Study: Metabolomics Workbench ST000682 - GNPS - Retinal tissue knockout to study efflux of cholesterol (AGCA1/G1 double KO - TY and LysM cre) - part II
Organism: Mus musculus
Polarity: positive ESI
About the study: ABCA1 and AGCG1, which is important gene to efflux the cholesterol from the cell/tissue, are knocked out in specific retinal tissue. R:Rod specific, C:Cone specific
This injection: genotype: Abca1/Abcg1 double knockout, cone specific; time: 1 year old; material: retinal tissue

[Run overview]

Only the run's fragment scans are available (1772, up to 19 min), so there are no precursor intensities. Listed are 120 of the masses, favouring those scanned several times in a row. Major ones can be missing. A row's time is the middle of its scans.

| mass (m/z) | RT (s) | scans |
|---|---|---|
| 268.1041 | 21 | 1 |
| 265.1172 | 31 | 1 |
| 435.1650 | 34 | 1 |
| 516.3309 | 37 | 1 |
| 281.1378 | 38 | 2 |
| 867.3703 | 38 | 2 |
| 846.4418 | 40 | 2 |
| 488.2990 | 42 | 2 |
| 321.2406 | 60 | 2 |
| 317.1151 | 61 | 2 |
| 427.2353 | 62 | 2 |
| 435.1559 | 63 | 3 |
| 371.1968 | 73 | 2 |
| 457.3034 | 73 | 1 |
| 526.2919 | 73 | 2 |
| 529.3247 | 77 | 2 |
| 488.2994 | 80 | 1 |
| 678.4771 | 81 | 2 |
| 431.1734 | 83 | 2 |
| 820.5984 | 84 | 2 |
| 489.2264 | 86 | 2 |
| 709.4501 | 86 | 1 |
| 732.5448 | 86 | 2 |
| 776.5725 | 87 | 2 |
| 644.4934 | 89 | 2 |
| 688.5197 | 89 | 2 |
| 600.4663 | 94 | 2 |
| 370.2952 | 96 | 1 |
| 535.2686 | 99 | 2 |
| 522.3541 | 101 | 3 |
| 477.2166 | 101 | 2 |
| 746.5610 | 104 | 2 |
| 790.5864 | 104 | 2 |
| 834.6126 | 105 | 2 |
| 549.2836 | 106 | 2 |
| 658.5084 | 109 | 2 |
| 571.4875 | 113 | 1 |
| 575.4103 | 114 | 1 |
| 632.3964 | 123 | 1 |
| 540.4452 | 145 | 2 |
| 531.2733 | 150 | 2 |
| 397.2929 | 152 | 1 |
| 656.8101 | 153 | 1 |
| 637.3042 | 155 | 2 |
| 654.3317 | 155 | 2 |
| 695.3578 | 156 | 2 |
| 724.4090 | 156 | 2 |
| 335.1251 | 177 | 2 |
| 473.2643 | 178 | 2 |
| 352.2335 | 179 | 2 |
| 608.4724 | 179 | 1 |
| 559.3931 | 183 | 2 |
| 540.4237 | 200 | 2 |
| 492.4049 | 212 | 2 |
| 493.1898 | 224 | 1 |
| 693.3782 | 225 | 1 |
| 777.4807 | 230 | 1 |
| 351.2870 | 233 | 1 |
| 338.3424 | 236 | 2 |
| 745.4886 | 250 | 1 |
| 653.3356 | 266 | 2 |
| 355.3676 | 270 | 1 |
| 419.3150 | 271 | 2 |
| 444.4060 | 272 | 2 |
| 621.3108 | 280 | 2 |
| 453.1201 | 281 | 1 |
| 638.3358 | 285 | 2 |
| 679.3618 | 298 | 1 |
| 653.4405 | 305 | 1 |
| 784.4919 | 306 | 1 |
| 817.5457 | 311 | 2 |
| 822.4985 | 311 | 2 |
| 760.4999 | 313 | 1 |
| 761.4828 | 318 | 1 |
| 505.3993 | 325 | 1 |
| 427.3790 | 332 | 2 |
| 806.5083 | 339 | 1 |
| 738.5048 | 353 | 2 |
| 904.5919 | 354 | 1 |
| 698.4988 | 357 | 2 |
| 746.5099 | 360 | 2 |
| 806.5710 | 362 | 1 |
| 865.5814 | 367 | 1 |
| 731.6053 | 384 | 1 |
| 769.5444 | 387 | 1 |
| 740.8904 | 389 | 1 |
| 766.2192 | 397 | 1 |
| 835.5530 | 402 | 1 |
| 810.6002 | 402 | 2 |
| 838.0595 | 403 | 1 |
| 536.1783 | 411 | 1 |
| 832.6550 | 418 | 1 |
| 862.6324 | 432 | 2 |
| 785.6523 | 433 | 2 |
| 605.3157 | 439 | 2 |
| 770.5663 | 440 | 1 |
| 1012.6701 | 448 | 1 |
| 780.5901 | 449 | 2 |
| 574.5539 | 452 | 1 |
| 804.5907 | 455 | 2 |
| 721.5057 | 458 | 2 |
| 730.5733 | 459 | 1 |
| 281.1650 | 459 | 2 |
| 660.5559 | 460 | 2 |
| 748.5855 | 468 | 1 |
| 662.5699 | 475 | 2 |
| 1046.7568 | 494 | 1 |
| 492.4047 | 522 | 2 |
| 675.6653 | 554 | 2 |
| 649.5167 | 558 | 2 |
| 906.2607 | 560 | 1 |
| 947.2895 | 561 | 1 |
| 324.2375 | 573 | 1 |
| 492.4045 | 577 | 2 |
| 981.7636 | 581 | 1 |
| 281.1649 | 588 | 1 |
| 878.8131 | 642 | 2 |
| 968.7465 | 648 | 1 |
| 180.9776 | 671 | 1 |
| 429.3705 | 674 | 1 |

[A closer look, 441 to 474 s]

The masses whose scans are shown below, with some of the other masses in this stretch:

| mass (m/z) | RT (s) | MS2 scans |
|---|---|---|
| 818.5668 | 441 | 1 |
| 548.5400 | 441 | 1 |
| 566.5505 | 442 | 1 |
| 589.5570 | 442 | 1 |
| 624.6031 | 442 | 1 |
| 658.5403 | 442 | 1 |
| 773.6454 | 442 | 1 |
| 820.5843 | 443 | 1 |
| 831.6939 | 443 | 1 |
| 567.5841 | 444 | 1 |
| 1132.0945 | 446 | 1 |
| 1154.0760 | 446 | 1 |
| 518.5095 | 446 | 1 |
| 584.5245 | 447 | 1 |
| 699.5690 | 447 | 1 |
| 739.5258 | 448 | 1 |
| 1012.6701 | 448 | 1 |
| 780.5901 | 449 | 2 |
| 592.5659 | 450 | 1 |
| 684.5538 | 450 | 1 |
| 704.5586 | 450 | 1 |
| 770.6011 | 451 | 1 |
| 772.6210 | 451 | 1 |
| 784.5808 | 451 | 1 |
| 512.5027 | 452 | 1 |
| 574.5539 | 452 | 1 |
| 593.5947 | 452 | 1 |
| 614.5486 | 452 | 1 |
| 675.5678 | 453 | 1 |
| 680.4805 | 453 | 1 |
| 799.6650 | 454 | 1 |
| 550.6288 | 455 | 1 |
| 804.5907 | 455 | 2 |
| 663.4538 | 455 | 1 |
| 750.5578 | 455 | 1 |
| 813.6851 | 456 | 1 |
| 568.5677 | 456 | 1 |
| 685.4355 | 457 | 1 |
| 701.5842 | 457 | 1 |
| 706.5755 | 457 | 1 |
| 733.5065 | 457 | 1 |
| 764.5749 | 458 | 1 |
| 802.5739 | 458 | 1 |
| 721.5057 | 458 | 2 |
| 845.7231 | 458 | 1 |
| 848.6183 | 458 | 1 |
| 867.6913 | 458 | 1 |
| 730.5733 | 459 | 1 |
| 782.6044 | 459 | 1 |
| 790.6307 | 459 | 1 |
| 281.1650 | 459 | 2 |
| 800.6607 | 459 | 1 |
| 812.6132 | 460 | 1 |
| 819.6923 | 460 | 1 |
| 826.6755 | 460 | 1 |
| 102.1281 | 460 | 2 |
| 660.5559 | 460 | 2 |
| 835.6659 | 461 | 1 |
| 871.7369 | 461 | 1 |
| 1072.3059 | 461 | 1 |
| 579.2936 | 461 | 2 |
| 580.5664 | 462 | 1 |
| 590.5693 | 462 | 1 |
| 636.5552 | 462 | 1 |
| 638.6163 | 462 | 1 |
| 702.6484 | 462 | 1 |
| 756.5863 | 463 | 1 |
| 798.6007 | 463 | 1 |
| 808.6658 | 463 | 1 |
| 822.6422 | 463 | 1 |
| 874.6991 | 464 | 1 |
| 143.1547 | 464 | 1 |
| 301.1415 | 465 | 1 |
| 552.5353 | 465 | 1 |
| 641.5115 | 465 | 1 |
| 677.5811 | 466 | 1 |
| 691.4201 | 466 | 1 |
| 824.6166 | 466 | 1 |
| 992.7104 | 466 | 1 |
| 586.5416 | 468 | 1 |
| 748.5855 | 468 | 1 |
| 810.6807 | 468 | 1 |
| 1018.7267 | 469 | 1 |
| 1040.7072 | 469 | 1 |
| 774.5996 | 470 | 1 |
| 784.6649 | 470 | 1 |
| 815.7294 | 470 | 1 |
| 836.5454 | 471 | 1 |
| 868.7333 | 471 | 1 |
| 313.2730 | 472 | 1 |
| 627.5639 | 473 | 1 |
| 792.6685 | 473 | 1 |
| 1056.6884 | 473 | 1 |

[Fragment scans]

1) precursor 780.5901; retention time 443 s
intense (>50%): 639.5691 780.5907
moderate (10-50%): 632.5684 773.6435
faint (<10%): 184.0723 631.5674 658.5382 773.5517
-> Composition C45H83NO7P+; not identified further. (p = 0.94). Likely class: Glycerophospholipids.
Fragment ions: m/z 639.5691 C43H75O3+; m/z 780.5907 precursor

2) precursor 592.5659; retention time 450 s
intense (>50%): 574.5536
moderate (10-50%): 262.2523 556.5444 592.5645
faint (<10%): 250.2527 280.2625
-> Tentatively the lipid Cer 38:2;O2 (C38H73NO3, [M+H]+). (p = 0.59).
Fragment ions: m/z 250.2527 C17H32N+; m/z 262.2523 C18H32N+; m/z 280.2625 C18H34NO+; m/z 556.5444 C38H70NO+ loss of 2 H2O; m/z 574.5536 C38H72NO2+ loss of H2O; m/z 592.5645 precursor

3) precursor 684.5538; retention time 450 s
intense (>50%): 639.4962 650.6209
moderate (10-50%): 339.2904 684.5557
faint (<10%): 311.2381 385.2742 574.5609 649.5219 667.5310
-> [M+NH4]+ of DG 18:1_22:6, C43H70O5 (rule-based lipid annotation).
Fragment ions: m/z 311.2381 C22H31O+; m/z 339.2904 C21H39O3+; m/z 385.2742 C25H37O3+; m/z 639.4962 C41H67O5+ loss of C2H7N; m/z 649.5219 C43H69O4+ loss of H2O + NH3; m/z 667.5310 C43H71O5+ loss of NH3; m/z 684.5557 precursor

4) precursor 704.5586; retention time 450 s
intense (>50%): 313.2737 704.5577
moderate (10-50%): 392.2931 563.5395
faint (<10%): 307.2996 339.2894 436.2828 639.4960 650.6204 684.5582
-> Composition C39H79NO7P+; not identified further. (p = 1.00).
Fragment ions: m/z 307.2996 C21H39O+; m/z 313.2737 C19H37O3+; m/z 339.2894 C21H39O3+; m/z 392.2931 C20H43NO4P+; m/z 436.2828 C21H43NO6P+; m/z 563.5395 C37H71O3+; m/z 639.4960 C37H70NO5P+•; m/z 704.5577 precursor

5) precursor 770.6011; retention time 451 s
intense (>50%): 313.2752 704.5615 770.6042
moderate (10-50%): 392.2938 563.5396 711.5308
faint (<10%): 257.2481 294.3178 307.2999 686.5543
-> Tentatively the lipid PC O-34:0 (C42H86NO7P, [M+Na]+). This ion alone may not settle the call. (p = 0.68).
Fragment ions: m/z 307.2999 C21H39O+; m/z 313.2752 C19H37O3+; m/z 704.5615 C39H79NO7P+ loss of C3H7Na; m/z 711.5308 C39H77NaO7P+ loss of C3H9N; m/z 770.6042 precursor

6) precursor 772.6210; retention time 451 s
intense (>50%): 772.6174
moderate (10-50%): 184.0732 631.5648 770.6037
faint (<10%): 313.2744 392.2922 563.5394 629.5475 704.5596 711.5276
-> Level 3: PC O-36:2 | C44H86NO7P | [M+H]+.
Fragment ions: m/z 184.0732 C5H15NO4P+; m/z 313.2744 C19H37O3+; m/z 392.2922 C20H43NO4P+; m/z 563.5394 C37H71O3+; m/z 629.5475 C41H73O4+; m/z 631.5648 C41H75O4+; m/z 704.5596 C39H79NO7P+ loss of C5H8; m/z 772.6174 precursor

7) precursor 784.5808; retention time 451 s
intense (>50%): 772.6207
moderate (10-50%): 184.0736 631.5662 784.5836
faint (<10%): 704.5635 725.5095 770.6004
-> Ion formula probably C42H84NNaO8P+. Some main peaks are unassigned, so the spectrum may be mixed.

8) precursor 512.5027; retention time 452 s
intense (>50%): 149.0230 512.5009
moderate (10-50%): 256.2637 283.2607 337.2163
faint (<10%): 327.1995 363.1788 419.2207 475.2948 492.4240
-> Ion formula probably C32H66NO3+.

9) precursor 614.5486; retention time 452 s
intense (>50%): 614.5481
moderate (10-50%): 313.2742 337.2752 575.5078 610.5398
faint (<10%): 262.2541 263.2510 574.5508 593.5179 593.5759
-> Elutes with scan 2, and the two masses fit one molecule, C38H73NO3, as [M+H]+ there and [M+Na]+ here. So this ion is probably C38H73NNaO3+.

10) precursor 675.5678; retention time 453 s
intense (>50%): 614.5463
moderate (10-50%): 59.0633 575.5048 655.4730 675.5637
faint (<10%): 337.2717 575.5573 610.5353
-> Reads as inorganic or metal-containing ion. (p = 0.65)

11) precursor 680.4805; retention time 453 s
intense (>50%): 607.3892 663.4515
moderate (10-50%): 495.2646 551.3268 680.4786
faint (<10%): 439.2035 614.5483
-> Likely Tris(2,4-di-tert-butylphenyl)phosphate, CC(C)(C)c1ccc(OP(=O)(Oc2ccc(C(C)(C)C)cc2C(C)(C)C)Oc2ccc(C(C)(C)C)cc2C(C)(C)C)c(C(C)(C)C)c1 (C42H63O4P, [M+NH4]+). (p = 0.73).
Fragment ions: m/z 439.2035 C26H32O4P+; m/z 495.2646 C30H40O4P+; m/z 551.3268 C34H48O4P+; m/z 607.3892 C38H56O4P+ loss of C4H11N; m/z 663.4515 C42H64O4P+ loss of NH3; m/z 680.4786 precursor
Chance of each structure for C42H63O4P [M+NH4]+: 73% Tris(2,4-di-tert-butylphenyl)phosphate, CC(C)(C)c1ccc(OP(=O)(Oc2ccc(C(C)(C)C)cc2C(C)(C)C)Oc2ccc(C(C)(C)C)cc2C(C)(C)C)c(C(C)(C)C)c1; 4% tris(3,5-ditert-butylphenyl) phosphate, CC(C)(C)c1cc(OP(=O)(Oc2cc(C(C)(C)C)cc(C(C)(C)C)c2)Oc2cc(C(C)(C)C)cc(C(C)(C)C)c2)cc(C(C)(C)C)c1; 23% not listed

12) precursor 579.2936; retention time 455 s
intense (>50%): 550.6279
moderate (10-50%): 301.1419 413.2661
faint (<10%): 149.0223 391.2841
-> Ion C32H44NaO8+, likely [M+Na]+ of C32H44O8; structure open. Some main peaks are unassigned, so the spectrum may be mixed.

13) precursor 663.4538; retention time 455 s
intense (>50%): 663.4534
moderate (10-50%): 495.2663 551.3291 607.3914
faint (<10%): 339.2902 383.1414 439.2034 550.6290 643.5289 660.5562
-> Appears at about the same time as scan 11, and together they fit one molecule, C42H63O4P, as [M+NH4]+ there and [M+H]+ here. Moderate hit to Tris(2,4-di-tert-butylphenyl)phosphate, CC(C)(C)c1ccc(OP(=O)(Oc2ccc(C(C)(C)C)cc2C(C)(C)C)Oc2ccc(C(C)(C)C)cc2C(C)(C)C)c(C(C)(C)C)c1; C42H63O4P as [M+H]+. The formula is firmer than the structure.
Fragment ions: m/z 383.1414 C22H24O4P+; m/z 439.2034 C26H32O4P+; m/z 495.2663 C30H40O4P+; m/z 551.3291 C34H48O4P+; m/z 607.3914 C38H56O4P+ loss of C4H8; m/z 663.4534 precursor

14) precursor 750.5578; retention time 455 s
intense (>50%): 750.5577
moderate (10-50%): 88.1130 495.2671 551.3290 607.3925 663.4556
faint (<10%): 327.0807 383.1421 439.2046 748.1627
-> Tentative formulas, best first: C47H77NO4P+ 0.08. By mass alone: 88.1130 C5H14N+.

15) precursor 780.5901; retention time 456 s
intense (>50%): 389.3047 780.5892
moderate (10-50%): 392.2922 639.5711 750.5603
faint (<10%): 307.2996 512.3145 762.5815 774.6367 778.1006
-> Tentatively the lipid PE O-40:5 (C45H82NO7P, [M+H]+). (p = 0.52).
Fragment ions: m/z 307.2996 C21H39O+; m/z 389.3047 C25H41O3+; m/z 392.2922 C20H43NO4P+; m/z 512.3145 C27H47NO6P+; m/z 639.5711 C43H75O3+; m/z 750.5603 C44H79O7P+•; m/z 762.5815 C45H81NO6P+ loss of H2O; m/z 780.5892 precursor

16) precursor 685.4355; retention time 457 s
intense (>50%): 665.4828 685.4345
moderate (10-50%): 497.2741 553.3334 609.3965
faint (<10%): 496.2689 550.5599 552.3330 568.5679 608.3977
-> Comes out with scan 11, and together they fit one molecule, C42H63O4P, as [M+NH4]+ there and [M+Na]+ here. The ion is then C42H63NaO4P+.

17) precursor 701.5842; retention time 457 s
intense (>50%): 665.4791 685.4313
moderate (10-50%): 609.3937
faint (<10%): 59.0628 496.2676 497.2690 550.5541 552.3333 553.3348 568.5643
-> Ion formula probably C43H77N2O5+. This ion alone may not settle the call. Some main peaks are unassigned, so the spectrum may be mixed.

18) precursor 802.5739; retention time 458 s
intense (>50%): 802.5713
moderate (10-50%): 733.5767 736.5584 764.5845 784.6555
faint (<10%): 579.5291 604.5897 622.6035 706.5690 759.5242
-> Composition C45H82NNaO7P+; not identified further. This ion alone may not settle the call.

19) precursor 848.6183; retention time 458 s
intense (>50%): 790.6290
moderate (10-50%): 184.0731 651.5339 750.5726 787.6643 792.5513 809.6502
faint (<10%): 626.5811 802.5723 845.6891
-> Ion formula probably C49H87NO8P+.

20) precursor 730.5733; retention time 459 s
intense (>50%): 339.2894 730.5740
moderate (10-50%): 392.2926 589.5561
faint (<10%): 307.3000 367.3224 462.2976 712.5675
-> Composition C41H81NO7P+; not identified further. (p = 1.00).
Fragment ions: m/z 307.3000 C21H39O+; m/z 339.2894 C21H39O3+; m/z 367.3224 C23H43O3+; m/z 392.2926 C20H43NO4P+; m/z 462.2976 C23H45NO6P+; m/z 589.5561 C39H73O3+; m/z 730.5740 precursor

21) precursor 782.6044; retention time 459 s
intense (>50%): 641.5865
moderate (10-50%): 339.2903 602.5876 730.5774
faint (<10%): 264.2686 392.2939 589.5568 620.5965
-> Ion C45H85NO7P+, likely [M+H]+ of C45H84NO7P; structure open. (p = 0.90). Likely class: Glycerophospholipids.
Fragment ions: m/z 264.2686 C18H34N+; m/z 339.2903 C21H39O3+; m/z 602.5876 C40H76NO2+; m/z 620.5965 C40H78NO3+; m/z 641.5865 C43H77O3+; m/z 730.5774 C41H81NO7P+ loss of C4H4

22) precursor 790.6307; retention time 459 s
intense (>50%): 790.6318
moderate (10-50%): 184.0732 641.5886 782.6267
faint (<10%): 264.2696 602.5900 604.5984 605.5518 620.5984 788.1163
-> PC 36:0, C44H88NO8P, [M+H]+; phosphatidylcholine by its class-specific fragments. Sum composition; the individual chains are not resolved.
Fragment ions: m/z 184.0732 C5H15NO4P+; m/z 264.2696 C18H34N+; m/z 602.5900 C40H76NO2+; m/z 605.5518 C39H73O4+; m/z 620.5984 C40H78NO3+; m/z 641.5886 C43H77O3+; m/z 790.6318 precursor

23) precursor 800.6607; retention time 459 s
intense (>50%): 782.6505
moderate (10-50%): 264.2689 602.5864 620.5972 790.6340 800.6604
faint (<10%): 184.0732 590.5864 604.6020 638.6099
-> Ion C46H90NO9+, likely [M+H]+ of C46H89NO9; structure open. (p = 0.98).
Fragment ions: m/z 264.2689 C18H34N+; m/z 590.5864 C39H76NO2+; m/z 602.5864 C40H76NO2+; m/z 620.5972 C40H78NO3+; m/z 638.6099 C40H80NO4+; m/z 782.6505 C46H88NO8+ loss of H2O; m/z 800.6604 precursor

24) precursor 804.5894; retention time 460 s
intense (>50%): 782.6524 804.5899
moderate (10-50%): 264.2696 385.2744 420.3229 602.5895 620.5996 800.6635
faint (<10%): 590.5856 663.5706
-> Composition C47H83NO7P+; not identified further. (p = 0.96). Likely class: Glycerophospholipids.
Fragment ions: m/z 264.2696 C18H34N+; m/z 385.2744 C25H37O3+; m/z 420.3229 C22H47NO4P+; m/z 590.5856 C39H76NO2+; m/z 602.5895 C40H76NO2+; m/z 620.5996 C40H78NO3+; m/z 663.5706 C45H75O3+; m/z 804.5899 precursor

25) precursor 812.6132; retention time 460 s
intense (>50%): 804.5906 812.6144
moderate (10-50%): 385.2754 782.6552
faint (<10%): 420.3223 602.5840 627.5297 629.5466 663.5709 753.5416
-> Appears at about the same time as scan 22, and together they fit one molecule, C44H88NO8P, as [M+H]+ there and [M+Na]+ here. The ion is then C44H88NNaO8P+.

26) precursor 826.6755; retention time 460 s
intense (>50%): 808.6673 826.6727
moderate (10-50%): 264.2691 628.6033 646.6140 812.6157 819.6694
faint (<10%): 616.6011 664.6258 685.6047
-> Ion C48H92NO9+, likely [M+H]+ of C48H91NO9; structure open. (p = 0.97).
Fragment ions: m/z 264.2691 C18H34N+; m/z 616.6011 C41H78NO2+; m/z 628.6033 C42H78NO2+; m/z 646.6140 C42H80NO3+; m/z 664.6258 C42H82NO4+; m/z 808.6673 C48H90NO8+ loss of H2O; m/z 826.6727 precursor

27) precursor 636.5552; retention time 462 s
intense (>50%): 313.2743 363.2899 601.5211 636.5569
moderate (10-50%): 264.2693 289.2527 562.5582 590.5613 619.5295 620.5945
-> diacylglycerol; DG 16:0_20:3; C39H70O5; [M+NH4]+.
Fragment ions: m/z 264.2693 C18H34N+; m/z 289.2527 C20H33O+; m/z 313.2743 C19H37O3+; m/z 363.2899 C23H39O3+; m/z 562.5582 C37H72NO2+ loss of C2H2O3; m/z 601.5211 C39H69O4+ loss of H2O + NH3; m/z 619.5295 C39H71O5+ loss of NH3; m/z 636.5569 precursor

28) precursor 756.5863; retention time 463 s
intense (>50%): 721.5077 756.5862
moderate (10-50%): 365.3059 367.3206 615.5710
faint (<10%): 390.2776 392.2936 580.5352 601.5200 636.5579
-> Ion formula probably C43H83NO7P+. This scan alone may not settle the call.

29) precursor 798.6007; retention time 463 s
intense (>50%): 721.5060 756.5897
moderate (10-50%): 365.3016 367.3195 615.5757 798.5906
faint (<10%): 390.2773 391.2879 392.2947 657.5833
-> Ion formula probably C45H85NO8P+. (p = 0.74).
Fragment ions: m/z 367.3195 C23H43O3+; m/z 615.5757 C44H73N+•; m/z 657.5833 C43H77O4+; m/z 756.5897 C43H83NO7P+ loss of C2H2O

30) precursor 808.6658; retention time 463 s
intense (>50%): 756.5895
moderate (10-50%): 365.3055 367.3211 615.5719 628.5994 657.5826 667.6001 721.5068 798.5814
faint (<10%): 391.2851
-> Ion formula probably C48H90NO8+.

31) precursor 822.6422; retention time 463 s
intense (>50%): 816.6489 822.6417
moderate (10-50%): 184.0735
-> Appears at about the same time as scan 23, and the two masses fit one molecule, C46H89NO9, as [M+H]+ there and [M+Na]+ here. So this ion is probably C46H89NNaO9+.

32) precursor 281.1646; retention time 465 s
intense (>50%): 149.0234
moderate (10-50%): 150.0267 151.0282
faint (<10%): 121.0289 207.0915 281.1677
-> Ion formula probably C16H23O4+. What was isolated is the M+2 isotope of that ion. (p = 0.70)

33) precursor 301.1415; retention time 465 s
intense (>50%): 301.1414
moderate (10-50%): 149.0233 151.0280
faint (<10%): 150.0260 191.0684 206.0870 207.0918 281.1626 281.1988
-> Tentatively Dibutyl phthalate, CCCCOC(=O)c1ccccc1C(=O)OCCCC or a related isomer (C16H22O4, [M+Na]+).

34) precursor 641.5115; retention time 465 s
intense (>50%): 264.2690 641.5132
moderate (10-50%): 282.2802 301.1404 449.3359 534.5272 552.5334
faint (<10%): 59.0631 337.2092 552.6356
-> Appears at about the same time as scan 27, and together they fit one molecule, C39H70O5, as [M+NH4]+ there and [M+Na]+ here. That would make the ion C39H70NaO5+.

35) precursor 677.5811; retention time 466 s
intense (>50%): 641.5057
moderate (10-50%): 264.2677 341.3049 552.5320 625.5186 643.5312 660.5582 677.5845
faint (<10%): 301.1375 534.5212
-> Composition C41H77N2O5+; not identified further. This ion alone may not settle the call.

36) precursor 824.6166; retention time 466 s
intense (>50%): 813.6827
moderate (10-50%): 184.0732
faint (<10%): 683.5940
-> Ion formula probably C47H87NO8P+. Some main peaks are unassigned, so the spectrum may be mixed.

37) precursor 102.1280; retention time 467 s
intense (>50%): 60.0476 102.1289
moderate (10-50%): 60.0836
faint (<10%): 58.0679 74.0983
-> Ion formula probably C6H16N+.

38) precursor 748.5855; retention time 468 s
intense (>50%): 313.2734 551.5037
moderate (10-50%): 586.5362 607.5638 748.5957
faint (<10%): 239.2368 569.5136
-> Tentative formulas, best first: C48H78NO5+ 0.19. Mass differences fit C6H10O5 to 586.5362.

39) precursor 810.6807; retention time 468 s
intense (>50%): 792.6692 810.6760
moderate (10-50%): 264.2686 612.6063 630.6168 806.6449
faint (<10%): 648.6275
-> Mass differences fit H2O to 792.6692, C6H12O6 to 630.6168.

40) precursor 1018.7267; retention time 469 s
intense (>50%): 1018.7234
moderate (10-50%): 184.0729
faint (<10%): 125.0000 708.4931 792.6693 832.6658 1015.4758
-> Likely the lipid PC 54:12 (C62H100NO8P, [M+H]+). (p = 0.88).
Fragment ions: m/z 125.0000 C2H6O4P+; m/z 184.0729 C5H15NO4P+; m/z 708.4931 C40H71NO7P+; m/z 1018.7234 precursor

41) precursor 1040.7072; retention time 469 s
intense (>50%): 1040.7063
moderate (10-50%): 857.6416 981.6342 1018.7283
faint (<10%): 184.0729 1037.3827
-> Comes out with scan 40, and together they fit one molecule, C62H100NO8P, as [M+H]+ there and [M+Na]+ here. So this ion is probably C62H100NNaO8P+.

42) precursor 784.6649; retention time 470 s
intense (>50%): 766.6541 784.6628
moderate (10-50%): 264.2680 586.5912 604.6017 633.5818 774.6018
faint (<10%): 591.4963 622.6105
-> Composition C46H90NO8+; not identified further. (p = 1.00). Likely class: Sphingolipids.
Fragment ions: m/z 264.2680 C18H34N+; m/z 586.5912 C40H76NO+; m/z 604.6017 C40H78NO2+; m/z 622.6105 C40H80NO3+; m/z 633.5818 C41H77O4+; m/z 766.6541 C46H88NO7+ loss of H2O; m/z 784.6628 precursor

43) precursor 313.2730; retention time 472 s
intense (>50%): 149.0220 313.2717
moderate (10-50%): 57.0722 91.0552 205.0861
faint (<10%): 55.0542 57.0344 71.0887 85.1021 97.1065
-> By mass alone: 91.0552 C7H7+, 55.0542 C4H7+. Often a marker: 91.0552 (benzyl or tropylium); isomers are possible.

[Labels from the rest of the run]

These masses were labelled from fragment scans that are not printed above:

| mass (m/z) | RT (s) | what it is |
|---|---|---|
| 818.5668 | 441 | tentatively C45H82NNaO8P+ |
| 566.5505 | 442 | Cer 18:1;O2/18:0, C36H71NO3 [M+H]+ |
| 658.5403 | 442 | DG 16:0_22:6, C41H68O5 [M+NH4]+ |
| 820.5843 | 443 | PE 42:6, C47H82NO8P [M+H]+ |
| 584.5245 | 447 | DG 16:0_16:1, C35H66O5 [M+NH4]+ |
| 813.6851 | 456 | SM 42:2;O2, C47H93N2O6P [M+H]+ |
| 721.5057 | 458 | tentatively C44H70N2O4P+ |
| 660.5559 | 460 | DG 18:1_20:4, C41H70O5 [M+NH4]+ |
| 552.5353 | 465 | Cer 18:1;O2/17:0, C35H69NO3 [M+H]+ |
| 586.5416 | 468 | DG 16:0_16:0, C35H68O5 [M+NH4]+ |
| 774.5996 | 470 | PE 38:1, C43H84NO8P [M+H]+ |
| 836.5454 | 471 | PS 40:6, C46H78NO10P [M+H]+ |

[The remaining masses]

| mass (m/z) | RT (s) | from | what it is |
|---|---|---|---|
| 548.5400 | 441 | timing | probably [M+H-H2O]+ of the molecule that gives 566.5505 (Cer 18:1;O2/18:0) |
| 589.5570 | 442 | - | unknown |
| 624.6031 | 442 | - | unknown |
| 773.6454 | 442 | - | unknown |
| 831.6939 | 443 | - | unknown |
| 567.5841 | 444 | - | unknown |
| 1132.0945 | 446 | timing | probably [2M+H]+ of the molecule that gives 566.5505 (Cer 18:1;O2/18:0) |
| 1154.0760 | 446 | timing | probably [2M+Na]+ of the molecule that gives 566.5505 (Cer 18:1;O2/18:0) |
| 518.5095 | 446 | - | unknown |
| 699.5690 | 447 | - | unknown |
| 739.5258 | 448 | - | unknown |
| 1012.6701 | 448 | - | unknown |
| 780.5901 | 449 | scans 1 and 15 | tentatively PE O-40:5, C45H82NO7P [M+H]+ |
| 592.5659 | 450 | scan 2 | tentatively Cer 38:2;O2, C38H73NO3 [M+H]+ |
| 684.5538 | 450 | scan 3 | DG 18:1_22:6, C43H70O5 [M+NH4]+ |
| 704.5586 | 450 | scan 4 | C39H79NO7P+ |
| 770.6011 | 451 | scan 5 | tentatively PC O-34:0, C42H86NO7P [M+Na]+ |
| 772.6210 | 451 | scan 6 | PC O-36:2, C44H86NO7P [M+H]+ |
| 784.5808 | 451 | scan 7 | tentatively C42H84NNaO8P+ (the spectrum may be mixed) |
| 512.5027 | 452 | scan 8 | tentatively C32H66NO3+ |
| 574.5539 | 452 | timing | probably [M+H-H2O]+ of the molecule that gives 592.5659 (tentatively Cer 38:2;O2) |
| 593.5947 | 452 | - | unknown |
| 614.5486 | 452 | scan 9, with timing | probably [M+Na]+ of the molecule that gives 592.5659 (tentatively Cer 38:2;O2) |
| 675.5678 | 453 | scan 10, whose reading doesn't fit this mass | unknown |
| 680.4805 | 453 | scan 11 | likely Tris(2,4-di-tert-butylphenyl)phosphate, C42H63O4P [M+NH4]+, usually a lab contaminant |
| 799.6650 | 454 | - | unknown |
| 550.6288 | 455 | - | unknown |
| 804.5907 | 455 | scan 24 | C47H83NO7P+ |
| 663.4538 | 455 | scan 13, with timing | probably [M+H]+ of the molecule that gives 680.4805 (likely Tris(2,4-di-tert-butylphenyl)phosphate), usually a lab contaminant |
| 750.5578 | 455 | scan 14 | unknown |
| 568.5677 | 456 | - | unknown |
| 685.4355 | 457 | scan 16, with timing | probably [M+Na]+ of the molecule that gives 680.4805 (likely Tris(2,4-di-tert-butylphenyl)phosphate), usually a lab contaminant |
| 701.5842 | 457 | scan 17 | tentatively C43H77N2O5+ (the spectrum may be mixed) |
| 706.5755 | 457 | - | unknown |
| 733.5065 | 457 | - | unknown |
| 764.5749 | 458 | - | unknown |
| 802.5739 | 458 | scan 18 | probably C45H82NNaO7P+ |
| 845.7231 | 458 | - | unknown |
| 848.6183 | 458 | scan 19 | tentatively C49H87NO8P+ |
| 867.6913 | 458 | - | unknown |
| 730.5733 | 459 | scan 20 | C41H81NO7P+ |
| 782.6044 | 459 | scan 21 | probably C45H84NO7P [M+H]+ |
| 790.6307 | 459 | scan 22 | PC 36:0, C44H88NO8P [M+H]+ |
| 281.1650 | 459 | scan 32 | perhaps an isotope peak of C16H23O4+ |
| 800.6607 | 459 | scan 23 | probably C46H89NO9 [M+H]+ |
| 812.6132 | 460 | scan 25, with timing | probably [M+Na]+ of the molecule that gives 790.6307 (PC 36:0) |
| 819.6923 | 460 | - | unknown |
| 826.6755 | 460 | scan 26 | probably C48H91NO9 [M+H]+ |
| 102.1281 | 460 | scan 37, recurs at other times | tentatively C6H16N+ (perhaps background, or a peak's tail) |
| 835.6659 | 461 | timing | probably [M+Na]+ of the molecule that gives 813.6851 (SM 42:2;O2) |
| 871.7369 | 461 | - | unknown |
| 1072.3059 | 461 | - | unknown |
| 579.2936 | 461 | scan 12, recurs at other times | probably C32H44O8 [M+Na]+ (the spectrum may be mixed) (perhaps background, or a peak's tail) |
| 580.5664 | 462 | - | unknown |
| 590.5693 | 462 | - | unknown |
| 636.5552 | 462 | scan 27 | DG 16:0_20:3, C39H70O5 [M+NH4]+ |
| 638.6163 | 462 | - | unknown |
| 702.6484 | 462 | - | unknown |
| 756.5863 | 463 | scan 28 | tentatively C43H83NO7P+ |
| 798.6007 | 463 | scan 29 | tentatively C45H85NO8P+ |
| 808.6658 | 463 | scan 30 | tentatively C48H90NO8+ |
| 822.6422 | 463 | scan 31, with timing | probably [M+Na]+ of the molecule that gives 800.6607 (C46H89NO9) |
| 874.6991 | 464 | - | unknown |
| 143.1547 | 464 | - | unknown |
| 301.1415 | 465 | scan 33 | tentatively Dibutyl phthalate or an isomer, C16H22O4 [M+Na]+, usually a lab contaminant |
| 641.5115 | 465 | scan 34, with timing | probably [M+Na]+ of the molecule that gives 636.5552 (DG 16:0_20:3) |
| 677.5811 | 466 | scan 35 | probably C41H77N2O5+ |
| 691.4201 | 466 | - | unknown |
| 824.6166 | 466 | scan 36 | tentatively C47H87NO8P+ (the spectrum may be mixed) |
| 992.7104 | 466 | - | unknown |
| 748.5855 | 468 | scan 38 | unknown |
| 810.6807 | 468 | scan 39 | unknown |
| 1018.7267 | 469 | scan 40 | likely PC 54:12, C62H100NO8P [M+H]+ |
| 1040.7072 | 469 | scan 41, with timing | probably [M+Na]+ of the molecule that gives 1018.7267 (likely PC 54:12) |
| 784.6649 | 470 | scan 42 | C46H90NO8+ |
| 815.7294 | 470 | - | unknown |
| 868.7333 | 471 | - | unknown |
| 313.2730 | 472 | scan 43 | unknown |
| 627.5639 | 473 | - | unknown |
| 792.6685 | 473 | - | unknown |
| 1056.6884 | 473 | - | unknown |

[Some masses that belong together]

- At 442 s, 4 masses probably come from one molecule, Cer 18:1;O2/18:0 (C36H71NO3): 566.5505 [M+H]+, 548.5400 [M+H-H2O]+, 1132.0945 [2M+H]+ and 1154.0760 [2M+Na]+.
- At 450 s, 3 masses probably come from one molecule, tentatively Cer 38:2;O2 (C38H73NO3): 592.5659 [M+H]+, 614.5486 [M+Na]+ and 574.5539 [M+H-H2O]+.
- At 453 s, 3 masses probably come from one molecule, likely Tris(2,4-di-tert-butylphenyl)phosphate (C42H63O4P), usually a lab contaminant: 680.4805 [M+NH4]+, 663.4538 [M+H]+ and 685.4355 [M+Na]+.
- At 456 s, 2 masses probably come from one molecule, SM 42:2;O2 (C47H93N2O6P): 813.6851 [M+H]+ and 835.6659 [M+Na]+.
- At 459 s, 2 masses probably come from one molecule, PC 36:0 (C44H88NO8P): 790.6307 [M+H]+ and 812.6132 [M+Na]+.
- At 459 s, 2 masses probably come from one molecule, C46H89NO9: 800.6607 [M+H]+ and 822.6422 [M+Na]+.
- At 462 s, 2 masses probably come from one molecule, DG 16:0_20:3 (C39H70O5): 636.5552 [M+NH4]+ and 641.5115 [M+Na]+.
- At 469 s, 2 masses probably come from one molecule, likely PC 54:12 (C62H100NO8P): 1018.7267 [M+H]+ and 1040.7072 [M+Na]+.